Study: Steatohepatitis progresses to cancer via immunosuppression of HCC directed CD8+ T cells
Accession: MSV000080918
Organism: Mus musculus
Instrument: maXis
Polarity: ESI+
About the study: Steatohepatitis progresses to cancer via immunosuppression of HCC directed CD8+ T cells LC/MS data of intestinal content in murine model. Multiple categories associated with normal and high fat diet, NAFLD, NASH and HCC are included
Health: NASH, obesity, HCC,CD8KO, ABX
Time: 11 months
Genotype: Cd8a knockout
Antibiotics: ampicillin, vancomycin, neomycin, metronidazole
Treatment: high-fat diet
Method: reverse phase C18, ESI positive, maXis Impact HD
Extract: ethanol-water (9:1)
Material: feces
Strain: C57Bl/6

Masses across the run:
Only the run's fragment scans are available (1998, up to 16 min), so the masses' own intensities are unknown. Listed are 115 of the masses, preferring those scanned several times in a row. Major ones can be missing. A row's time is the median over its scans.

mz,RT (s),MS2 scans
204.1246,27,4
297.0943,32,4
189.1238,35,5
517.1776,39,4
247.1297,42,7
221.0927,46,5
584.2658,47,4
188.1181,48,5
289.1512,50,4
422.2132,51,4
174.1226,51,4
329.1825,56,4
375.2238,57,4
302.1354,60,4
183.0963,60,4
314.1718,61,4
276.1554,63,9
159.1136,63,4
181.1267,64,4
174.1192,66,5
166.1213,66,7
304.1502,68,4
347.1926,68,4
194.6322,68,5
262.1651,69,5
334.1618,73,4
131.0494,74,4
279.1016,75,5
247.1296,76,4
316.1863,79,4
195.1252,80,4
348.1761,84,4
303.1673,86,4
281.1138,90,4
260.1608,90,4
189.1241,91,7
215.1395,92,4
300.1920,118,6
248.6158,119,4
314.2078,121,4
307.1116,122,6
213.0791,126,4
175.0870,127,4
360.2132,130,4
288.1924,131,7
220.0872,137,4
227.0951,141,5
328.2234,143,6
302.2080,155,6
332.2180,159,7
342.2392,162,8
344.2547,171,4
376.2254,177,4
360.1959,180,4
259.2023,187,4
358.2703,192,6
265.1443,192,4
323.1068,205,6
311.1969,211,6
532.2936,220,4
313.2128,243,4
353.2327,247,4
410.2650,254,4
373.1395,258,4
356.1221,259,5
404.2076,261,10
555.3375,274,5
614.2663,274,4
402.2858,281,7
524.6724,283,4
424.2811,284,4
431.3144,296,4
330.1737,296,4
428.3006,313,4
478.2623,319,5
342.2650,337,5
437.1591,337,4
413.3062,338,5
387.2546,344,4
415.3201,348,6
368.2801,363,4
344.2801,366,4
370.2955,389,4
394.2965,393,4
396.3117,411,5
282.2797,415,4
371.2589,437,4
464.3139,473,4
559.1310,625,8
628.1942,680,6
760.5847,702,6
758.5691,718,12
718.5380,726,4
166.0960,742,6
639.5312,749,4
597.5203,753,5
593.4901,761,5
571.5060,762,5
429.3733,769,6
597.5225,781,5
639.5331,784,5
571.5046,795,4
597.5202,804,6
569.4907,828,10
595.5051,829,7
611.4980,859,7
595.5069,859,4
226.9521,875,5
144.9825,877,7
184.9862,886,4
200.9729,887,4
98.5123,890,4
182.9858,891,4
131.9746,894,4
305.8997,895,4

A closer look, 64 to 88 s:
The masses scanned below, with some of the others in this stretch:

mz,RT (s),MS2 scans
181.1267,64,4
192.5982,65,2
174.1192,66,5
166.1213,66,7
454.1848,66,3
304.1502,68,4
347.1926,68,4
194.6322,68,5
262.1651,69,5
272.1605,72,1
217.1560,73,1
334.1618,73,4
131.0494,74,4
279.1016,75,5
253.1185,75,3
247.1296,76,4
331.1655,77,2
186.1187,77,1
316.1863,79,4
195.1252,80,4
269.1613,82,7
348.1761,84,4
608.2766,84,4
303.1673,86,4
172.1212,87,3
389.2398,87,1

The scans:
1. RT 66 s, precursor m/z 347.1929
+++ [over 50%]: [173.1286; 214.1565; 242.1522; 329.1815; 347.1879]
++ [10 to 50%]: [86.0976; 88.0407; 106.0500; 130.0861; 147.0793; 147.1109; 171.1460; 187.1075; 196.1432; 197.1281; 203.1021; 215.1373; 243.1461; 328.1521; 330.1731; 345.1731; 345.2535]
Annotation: Precursor loses H2O to 329.1815. Fragments with one fitting formula: 88.0407 C3H6NO2+, 86.0976 C5H12N+. Formula candidates: C14H27N4O6+ 0.28. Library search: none.

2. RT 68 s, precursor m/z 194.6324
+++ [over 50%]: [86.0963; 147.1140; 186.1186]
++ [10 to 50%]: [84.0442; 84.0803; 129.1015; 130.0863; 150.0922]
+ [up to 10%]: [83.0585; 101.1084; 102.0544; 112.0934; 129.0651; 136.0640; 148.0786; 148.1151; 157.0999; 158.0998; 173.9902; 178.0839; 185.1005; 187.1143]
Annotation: No confident formula. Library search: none.

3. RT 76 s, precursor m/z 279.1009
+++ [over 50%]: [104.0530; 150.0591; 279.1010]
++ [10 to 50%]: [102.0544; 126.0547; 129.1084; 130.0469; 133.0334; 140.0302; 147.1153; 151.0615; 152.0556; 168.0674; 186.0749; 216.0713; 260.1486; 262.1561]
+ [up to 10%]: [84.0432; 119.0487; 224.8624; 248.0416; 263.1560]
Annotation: [M+H]+ of C10H18N2O5S; best candidate, uncertain: gamma-Glutamylmethionine, CSCCC(NC(=O)CCC(N)C(=O)O)C(=O)O. (p = 0.60).
Ranked candidates for C10H18N2O5S [M+H]+: gamma-Glutamylmethionine, CSCCC(NC(=O)CCC(N)C(=O)O)C(=O)O: 60%; Glu-Met, CSCCC(NC(=O)C(N)CCC(=O)O)C(=O)O: 3%; other: 37%
Annotated peaks: 84.0432 C4H6NO+ loss of C6H13NO4S; 102.0544 C4H8NO2+ loss of C6H11NO3S; 104.0530 C4H10NS+ loss of C6H9NO5; 119.0487 C8H7O+; 126.0547 C6H8NO2+ loss of C4H11NO3S; 133.0334 C5H9O2S+ loss of C5H10N2O3; 150.0591 C5H12NO2S+ loss of C5H7NO3; 152.0556 C4H10NO5+ loss of C6H9NS; 168.0674 C5H14NO3S+ loss of C5H5NO2; 186.0749 C8H12NO4+ loss of C2H7NOS; 279.1010 precursor

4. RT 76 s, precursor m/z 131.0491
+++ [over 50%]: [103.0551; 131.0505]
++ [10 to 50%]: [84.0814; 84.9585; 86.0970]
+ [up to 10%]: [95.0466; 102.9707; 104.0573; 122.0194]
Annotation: Precursor loses CO to 103.0551. Fragments with one fitting formula: 84.0814 C5H10N+. No confident formula. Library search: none.

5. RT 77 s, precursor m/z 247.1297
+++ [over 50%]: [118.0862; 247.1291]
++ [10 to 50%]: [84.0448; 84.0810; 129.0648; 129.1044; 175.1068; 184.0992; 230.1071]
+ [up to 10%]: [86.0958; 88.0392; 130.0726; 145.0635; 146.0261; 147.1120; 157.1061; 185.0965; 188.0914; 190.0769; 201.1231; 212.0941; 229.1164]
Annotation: Best ion formula, uncertain: C10H19N2O5+. (p = 0.60).
Annotated peaks: 84.0448 C4H6NO+ loss of C6H13NO4; 84.0810 C5H10N+ loss of C5H9NO5; 86.0958 C5H12N+ loss of C5H7NO5; 88.0392 C3H6NO2+ loss of C7H13NO3; 118.0862 C5H12NO2+ loss of C5H7NO3; 129.0648 C5H9N2O2+ loss of C5H10O3; 147.1120 C6H15N2O2+ loss of C4H4O3; 175.1068 C7H15N2O3+ loss of C3H4O2; 188.0914 C8H14NO4+ loss of C2H5NO; 201.1231 C9H17N2O3+ loss of CH2O2; 229.1164 C10H17N2O4+ loss of H2O; 247.1291 precursor

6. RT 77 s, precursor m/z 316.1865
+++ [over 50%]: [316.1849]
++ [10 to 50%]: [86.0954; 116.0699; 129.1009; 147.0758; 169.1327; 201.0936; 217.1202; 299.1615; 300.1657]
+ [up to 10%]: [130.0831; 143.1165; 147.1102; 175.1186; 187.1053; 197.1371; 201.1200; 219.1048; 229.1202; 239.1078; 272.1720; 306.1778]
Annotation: Best ion formula, uncertain: C14H26N3O5+. A better scan would help confirm this. (p = 0.68).
Annotated peaks: 86.0954 C5H12N+; 116.0699 C5H10NO2+; 129.1009 C6H13N2O+ loss of C8H13NO4; 143.1165 C7H15N2O+ loss of C7H11NO4; 147.0758 C5H11N2O3+ loss of C9H15NO2; 169.1327 C9H17N2O+ loss of C5H9NO4; 299.1615 C14H23N2O5+ loss of NH3; 316.1849 precursor

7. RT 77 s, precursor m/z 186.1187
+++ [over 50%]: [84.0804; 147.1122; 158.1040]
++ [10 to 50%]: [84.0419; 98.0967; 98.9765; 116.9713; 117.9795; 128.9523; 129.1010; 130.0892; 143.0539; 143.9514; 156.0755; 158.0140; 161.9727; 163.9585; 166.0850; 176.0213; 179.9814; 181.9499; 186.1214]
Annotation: No confident formula. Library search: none.

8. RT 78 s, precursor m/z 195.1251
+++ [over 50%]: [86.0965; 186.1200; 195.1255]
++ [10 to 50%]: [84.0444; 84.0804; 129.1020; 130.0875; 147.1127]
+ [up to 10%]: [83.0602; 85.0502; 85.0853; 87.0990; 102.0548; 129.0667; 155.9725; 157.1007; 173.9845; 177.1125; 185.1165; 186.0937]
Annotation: Fragments with one fitting formula: 86.0965 C5H12N+, 84.0804 C5H10N+. No confident formula. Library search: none.

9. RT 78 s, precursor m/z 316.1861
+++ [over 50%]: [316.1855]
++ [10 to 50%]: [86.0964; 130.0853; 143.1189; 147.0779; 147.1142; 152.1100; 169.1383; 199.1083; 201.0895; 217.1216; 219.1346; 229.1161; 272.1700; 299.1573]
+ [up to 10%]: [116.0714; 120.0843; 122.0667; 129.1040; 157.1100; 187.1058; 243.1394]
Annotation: Best ion formula, uncertain: C14H26N3O5+. A better scan would help confirm this. (p = 0.66).
Annotated peaks: 86.0964 C5H12N+; 116.0714 C5H10NO2+; 130.0853 C6H12NO2+ loss of C8H14N2O3; 143.1189 C7H15N2O+ loss of C7H11NO4; 147.0779 C5H11N2O3+ loss of C9H15NO2; 147.1142 C6H15N2O2+ loss of C8H11NO3; 187.1058 C8H15N2O3+ loss of C6H11NO2; 199.1083 C9H15N2O3+ loss of C5H11NO2; 219.1346 C9H19N2O4+ loss of C5H7NO; 229.1161 C10H17N2O4+ loss of C4H9NO; 299.1573 C14H23N2O5+ loss of NH3; 316.1855 precursor

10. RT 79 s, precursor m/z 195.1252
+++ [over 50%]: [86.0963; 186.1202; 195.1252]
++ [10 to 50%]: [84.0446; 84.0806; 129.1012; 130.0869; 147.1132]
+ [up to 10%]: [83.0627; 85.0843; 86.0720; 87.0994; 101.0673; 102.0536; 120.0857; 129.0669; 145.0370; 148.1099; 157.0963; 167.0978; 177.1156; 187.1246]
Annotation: Fragments with one fitting formula: 86.0963 C5H12N+, 84.0806 C5H10N+. No confident formula. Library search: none.

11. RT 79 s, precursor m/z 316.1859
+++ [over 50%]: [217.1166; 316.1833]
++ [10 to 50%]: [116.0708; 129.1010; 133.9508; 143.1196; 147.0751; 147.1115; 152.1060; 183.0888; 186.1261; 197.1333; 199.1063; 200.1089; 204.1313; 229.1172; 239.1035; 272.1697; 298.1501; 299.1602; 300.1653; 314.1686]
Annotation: Best ion formula, uncertain: C14H26N3O5+. A better scan would help confirm this. (p = 0.63).
Annotated peaks: 116.0708 C5H10NO2+; 129.1010 C6H13N2O+ loss of C8H13NO4; 143.1196 C7H15N2O+ loss of C7H11NO4; 147.0751 C5H11N2O3+ loss of C9H15NO2; 147.1115 C6H15N2O2+ loss of C8H11NO3; 152.1060 C9H14NO+ loss of C5H12N2O4; 186.1261 C13H16N+; 199.1063 C9H15N2O3+ loss of C5H11NO2; 200.1089 C13H14NO+; 217.1166 C9H17N2O4+ loss of C5H9NO; 229.1172 C10H17N2O4+ loss of C4H9NO; 239.1035 C11H15N2O4+; 299.1602 C14H23N2O5+ loss of NH3; 316.1833 precursor

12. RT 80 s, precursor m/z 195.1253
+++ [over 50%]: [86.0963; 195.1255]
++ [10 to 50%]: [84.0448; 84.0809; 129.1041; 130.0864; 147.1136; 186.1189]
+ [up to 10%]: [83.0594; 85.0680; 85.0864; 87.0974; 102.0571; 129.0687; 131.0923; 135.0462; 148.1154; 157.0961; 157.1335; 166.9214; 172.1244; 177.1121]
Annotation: Fragments with one fitting formula: 86.0963 C5H12N+, 84.0809 C5H10N+, 84.0448 C4H6NO+. No confident formula. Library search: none.

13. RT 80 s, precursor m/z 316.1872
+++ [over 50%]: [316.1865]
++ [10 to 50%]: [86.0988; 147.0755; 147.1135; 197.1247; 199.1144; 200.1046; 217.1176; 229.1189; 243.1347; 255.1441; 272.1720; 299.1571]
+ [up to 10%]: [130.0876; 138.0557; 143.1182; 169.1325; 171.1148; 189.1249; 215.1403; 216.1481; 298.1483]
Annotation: Best ion formula, uncertain: C14H26N3O5+. A better scan would help confirm this. (p = 0.58).
Annotated peaks: 130.0876 C6H12NO2+ loss of C8H14N2O3; 138.0557 C7H8NO2+ loss of C7H18N2O3; 143.1182 C7H15N2O+ loss of C7H11NO4; 147.0755 C5H11N2O3+ loss of C9H15NO2; 147.1135 C6H15N2O2+ loss of C8H11NO3; 169.1325 C9H17N2O+ loss of C5H9NO4; 189.1249 C8H17N2O3+ loss of C6H9NO2; 215.1403 C10H19N2O3+ loss of C4H7NO2; 216.1481 C13H18N3+; 217.1176 C9H17N2O4+ loss of C5H9NO; 229.1189 C10H17N2O4+ loss of C4H9NO; 243.1347 C11H19N2O4+ loss of C3H7NO; 299.1571 C14H23N2O5+ loss of NH3; 316.1865 precursor

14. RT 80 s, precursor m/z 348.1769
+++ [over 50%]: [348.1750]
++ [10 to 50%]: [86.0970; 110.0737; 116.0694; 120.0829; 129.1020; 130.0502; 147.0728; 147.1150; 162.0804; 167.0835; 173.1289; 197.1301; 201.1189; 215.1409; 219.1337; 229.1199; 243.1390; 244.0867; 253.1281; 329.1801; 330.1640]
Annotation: Best ion formula, uncertain: C14H26N3O7+. A better scan would help confirm this. (p = 0.75).
Ranked candidates for C14H25N3O7 [M+H]+: CC(C)CC(NC(=O)CCC(N)C(=O)O)C(=O)NC(CO)C(=O)O: 10%; Asp-Leu-Thr, CC(C)CC(NC(=O)C(N)CC(=O)O)C(=O)NC(C(=O)O)C(C)O: 6%; Ile-Glu-Ser, CCC(C)C(N)C(=O)NC(CCC(=O)O)C(=O)NC(CO)C(=O)O: 5%; Asp-Ile-Thr, CCC(C)C(NC(=O)C(N)CC(=O)O)C(=O)NC(C(=O)O)C(C)O: 3%; Leu-Asp-Thr, CC(C)CC(N)C(=O)NC(CC(=O)O)C(=O)NC(C(=O)O)C(C)O: 3%; other: 73%
Annotated peaks: 86.0970 C5H12N+; 116.0694 C5H10NO2+; 129.1020 C6H13N2O+; 130.0502 C5H8NO3+; 173.1289 C8H17N2O2+ loss of C6H9NO5; 197.1301 C10H17N2O2+ loss of C4H9NO5; 219.1337 C9H19N2O4+ loss of C5H7NO3; 229.1199 C10H17N2O4+ loss of C4H9NO3; 253.1281 C10H21O7+ loss of C4H5N3; 330.1640 C14H24N3O6+ loss of H2O; 348.1750 precursor

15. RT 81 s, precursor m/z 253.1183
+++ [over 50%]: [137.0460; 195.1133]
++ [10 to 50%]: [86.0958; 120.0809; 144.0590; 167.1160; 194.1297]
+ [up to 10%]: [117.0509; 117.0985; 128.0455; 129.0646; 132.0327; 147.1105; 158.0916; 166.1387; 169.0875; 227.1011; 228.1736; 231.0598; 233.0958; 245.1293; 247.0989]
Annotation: Best ion formula, uncertain: C12H17N2O4+. (p = 0.58).
Annotated peaks: 86.0958 C5H12N+ loss of C7H5NO4; 120.0809 C8H10N+ loss of C4H7NO4; 129.0646 C5H9N2O2+ loss of C7H8O2; 167.1160 C9H15N2O+ loss of C3H2O3; 169.0875 C9H13O3+ loss of C3H4N2O; 195.1133 C10H15N2O2+ loss of C2H2O2; 227.1011 C10H15N2O4+ loss of C2H2

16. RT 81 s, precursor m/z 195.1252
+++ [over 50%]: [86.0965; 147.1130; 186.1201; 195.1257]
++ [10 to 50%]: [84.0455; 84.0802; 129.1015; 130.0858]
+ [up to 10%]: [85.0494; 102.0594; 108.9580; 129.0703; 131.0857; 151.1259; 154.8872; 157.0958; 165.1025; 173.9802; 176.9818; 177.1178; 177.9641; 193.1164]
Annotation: Fragments with one fitting formula: 86.0965 C5H12N+, 84.0802 C5H10N+, 84.0455 C4H6NO+. No confident formula. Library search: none.

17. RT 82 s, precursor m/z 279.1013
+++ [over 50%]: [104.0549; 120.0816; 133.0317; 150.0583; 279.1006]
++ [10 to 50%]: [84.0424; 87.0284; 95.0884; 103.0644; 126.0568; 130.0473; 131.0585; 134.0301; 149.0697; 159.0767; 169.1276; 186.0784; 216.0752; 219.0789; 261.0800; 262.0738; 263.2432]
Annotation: [M+H]+ of C10H18N2O5S; a weak lead is gamma-Glutamylmethionine, CSCCC(NC(=O)CCC(N)C(=O)O)C(=O)O or something close to it. (p = 0.65). Class: Carboxylic acids and derivatives.
Ranked candidates for C10H18N2O5S [M+H]+: gamma-Glutamylmethionine, CSCCC(NC(=O)CCC(N)C(=O)O)C(=O)O: 43%; other: 57%
Annotated peaks: 120.0816 C8H10N+; 131.0585 C8H7N2+; 133.0317 C5H9O2S+ loss of C5H10N2O3; 149.0697 C8H9N2O+; 150.0583 C5H12NO2S+ loss of C5H7NO3; 159.0767 C6H11N2O3+ loss of C4H8O2S; 219.0789 C8H15N2O3S+ loss of C2H4O2; 262.0738 C10H16NO5S+ loss of NH3; 279.1006 precursor

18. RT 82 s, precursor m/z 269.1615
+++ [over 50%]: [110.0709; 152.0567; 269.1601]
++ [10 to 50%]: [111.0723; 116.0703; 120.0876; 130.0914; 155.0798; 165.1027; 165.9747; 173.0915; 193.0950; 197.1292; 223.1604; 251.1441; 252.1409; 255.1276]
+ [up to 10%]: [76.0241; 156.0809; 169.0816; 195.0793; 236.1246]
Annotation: Best ion formula, uncertain: C12H21N4O3+. (p = 0.60).
Annotated peaks: 110.0709 C5H8N3+ loss of C7H13NO3; 116.0703 C5H10NO2+ loss of C7H11N3O; 155.0798 C7H11N2O2+ loss of C5H10N2O; 156.0809 C11H10N+; 165.1027 C9H13N2O+ loss of C3H8N2O2; 173.0915 C7H13N2O3+ loss of C5H8N2; 193.0950 C10H13N2O2+ loss of C2H8N2O; 197.1292 C10H17N2O2+ loss of C2H4N2O; 269.1601 precursor

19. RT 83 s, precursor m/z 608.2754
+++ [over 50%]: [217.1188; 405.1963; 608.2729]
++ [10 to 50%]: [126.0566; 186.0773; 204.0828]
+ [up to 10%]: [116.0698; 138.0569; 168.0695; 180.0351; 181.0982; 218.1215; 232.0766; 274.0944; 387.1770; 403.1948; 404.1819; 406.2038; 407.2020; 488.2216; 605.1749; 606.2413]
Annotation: Precursor loses C8H13NO5 to 405.1963. Fragments with one fitting formula: 126.0566 C6H8NO2+, 116.0698 C5H10NO2+. No confident formula. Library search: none.

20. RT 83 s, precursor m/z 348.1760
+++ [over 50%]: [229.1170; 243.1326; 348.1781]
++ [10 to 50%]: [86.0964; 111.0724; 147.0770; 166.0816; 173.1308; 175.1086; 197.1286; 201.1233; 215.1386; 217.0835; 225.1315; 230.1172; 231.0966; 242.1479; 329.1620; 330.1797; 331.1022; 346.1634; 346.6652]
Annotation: Best ion formula, uncertain: C14H26N3O7+. A better scan would help confirm this. (p = 0.74).
Ranked candidates for C14H25N3O7 [M+H]+: CC(C)CC(NC(=O)CCC(N)C(=O)O)C(=O)NC(CO)C(=O)O: 9%; Asp-Leu-Thr, CC(C)CC(NC(=O)C(N)CC(=O)O)C(=O)NC(C(=O)O)C(C)O: 5%; Ile-Glu-Ser, CCC(C)C(N)C(=O)NC(CCC(=O)O)C(=O)NC(CO)C(=O)O: 4%; Asp-Ile-Thr, CCC(C)C(NC(=O)C(N)CC(=O)O)C(=O)NC(C(=O)O)C(C)O: 3%; Leu-Asp-Thr, CC(C)CC(N)C(=O)NC(CC(=O)O)C(=O)NC(C(=O)O)C(C)O: 3%; other: 76%
Annotated peaks: 86.0964 C5H12N+; 147.0770 C5H11N2O3+; 166.0816 C4H12N3O4+ loss of C10H14O3; 173.1308 C13H17+; 175.1086 C7H15N2O3+ loss of C7H11NO4; 197.1286 C10H17N2O2+ loss of C4H9NO5; 201.1233 C9H17N2O3+ loss of C5H9NO4; 215.1386 C10H19N2O3+ loss of C4H7NO4; 229.1170 C10H17N2O4+ loss of C4H9NO3; 231.0966 C9H15N2O5+ loss of C5H11NO2; 242.1479 C11H20N3O3+ loss of C3H6O4; 243.1326 C11H19N2O4+ loss of C3H7NO3; 348.1781 precursor

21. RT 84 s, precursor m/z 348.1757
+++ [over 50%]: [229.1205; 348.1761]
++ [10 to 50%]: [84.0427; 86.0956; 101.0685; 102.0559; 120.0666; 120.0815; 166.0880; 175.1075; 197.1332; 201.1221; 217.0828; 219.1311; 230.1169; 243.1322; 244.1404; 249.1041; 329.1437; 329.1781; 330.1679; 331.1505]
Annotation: Ion C14H26N3O7+, likely [M+H]+ of C14H25N3O7; structure open. A better scan would help confirm this. (p = 0.85).
Annotated peaks: 84.0427 C4H6NO+; 86.0956 C5H12N+; 102.0559 C4H8NO2+; 120.0666 C4H10NO3+; 120.0815 C8H10N+; 166.0880 C9H12NO2+ loss of C5H14N2O5; 175.1075 C7H15N2O3+ loss of C7H11NO4; 201.1221 C9H17N2O3+ loss of C5H9NO4; 217.0828 C8H13N2O5+ loss of C6H13NO2; 243.1322 C11H19N2O4+ loss of C3H7NO3; 330.1679 C14H24N3O6+ loss of H2O; 331.1505 C14H23N2O7+ loss of NH3; 348.1761 precursor

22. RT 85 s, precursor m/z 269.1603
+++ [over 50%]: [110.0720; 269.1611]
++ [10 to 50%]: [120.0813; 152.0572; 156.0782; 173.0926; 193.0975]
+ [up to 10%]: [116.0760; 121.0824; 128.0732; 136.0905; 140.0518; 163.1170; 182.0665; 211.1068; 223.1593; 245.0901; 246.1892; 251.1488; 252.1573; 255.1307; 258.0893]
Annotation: Best ion formula, uncertain: C12H21N4O3+. (p = 0.60).
Ranked candidates for C12H20N4O3 [M+H]+: Histidinyl-Leucine, CC(C)CC(NC(=O)C(N)Cc1c[nH]cn1)C(=O)O: 18%; Histidinyl-Isoleucine, CCC(C)C(NC(=O)C(N)Cc1c[nH]cn1)C(=O)O: 6%; other: 76%
Annotated peaks: 110.0720 C5H8N3+ loss of C7H13NO3; 120.0813 C8H10N+ loss of C4H11N3O3; 173.0926 C7H13N2O3+ loss of C5H8N2; 193.0975 C10H13N2O2+ loss of C2H8N2O; 211.1068 C10H15N2O3+ loss of C2H6N2; 251.1488 C12H19N4O2+ loss of H2O; 269.1611 precursor

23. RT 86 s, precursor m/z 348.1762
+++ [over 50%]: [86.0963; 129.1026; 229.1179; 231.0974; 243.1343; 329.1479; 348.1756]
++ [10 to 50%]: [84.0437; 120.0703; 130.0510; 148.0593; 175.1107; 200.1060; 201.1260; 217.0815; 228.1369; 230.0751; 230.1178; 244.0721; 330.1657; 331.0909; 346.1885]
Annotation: Ion C14H26N3O7+, likely [M+H]+ of C14H25N3O7; structure open. A better scan would help confirm this. (p = 0.85).
Annotated peaks: 84.0437 C4H6NO+; 86.0963 C5H12N+; 129.1026 C6H13N2O+; 130.0510 C5H8NO3+; 148.0593 C5H10NO4+; 175.1107 C12H15O+; 200.1060 C13H14NO+; 217.0815 C8H13N2O5+ loss of C6H13NO2; 229.1179 C10H17N2O4+ loss of C4H9NO3; 230.0751 C8H12N3O5+ loss of C6H14O2; 231.0974 C9H15N2O5+ loss of C5H11NO2; 243.1343 C11H19N2O4+ loss of C3H7NO3; 330.1657 C14H24N3O6+ loss of H2O; 348.1756 precursor

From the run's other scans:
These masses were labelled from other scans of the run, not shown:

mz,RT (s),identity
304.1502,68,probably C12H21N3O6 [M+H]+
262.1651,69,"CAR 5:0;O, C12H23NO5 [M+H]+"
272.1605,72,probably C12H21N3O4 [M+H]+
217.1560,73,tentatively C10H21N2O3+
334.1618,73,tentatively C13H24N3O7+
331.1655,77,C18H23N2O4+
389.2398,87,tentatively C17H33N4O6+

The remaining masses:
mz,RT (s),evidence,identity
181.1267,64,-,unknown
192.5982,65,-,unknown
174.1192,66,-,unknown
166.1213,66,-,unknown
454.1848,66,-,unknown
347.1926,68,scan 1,unknown
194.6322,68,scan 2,unknown
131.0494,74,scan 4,unknown
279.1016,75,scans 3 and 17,"tentatively gamma-Glutamylmethionine, C10H18N2O5S [M+H]+"
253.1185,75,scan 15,tentatively C12H17N2O4+
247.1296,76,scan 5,tentatively C10H19N2O5+
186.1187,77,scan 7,unknown
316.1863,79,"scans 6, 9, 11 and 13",tentatively C14H26N3O5+
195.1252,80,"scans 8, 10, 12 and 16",unknown
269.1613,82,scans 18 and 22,tentatively C12H21N4O3+
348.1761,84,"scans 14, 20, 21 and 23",probably C14H25N3O7 [M+H]+
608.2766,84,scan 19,unknown
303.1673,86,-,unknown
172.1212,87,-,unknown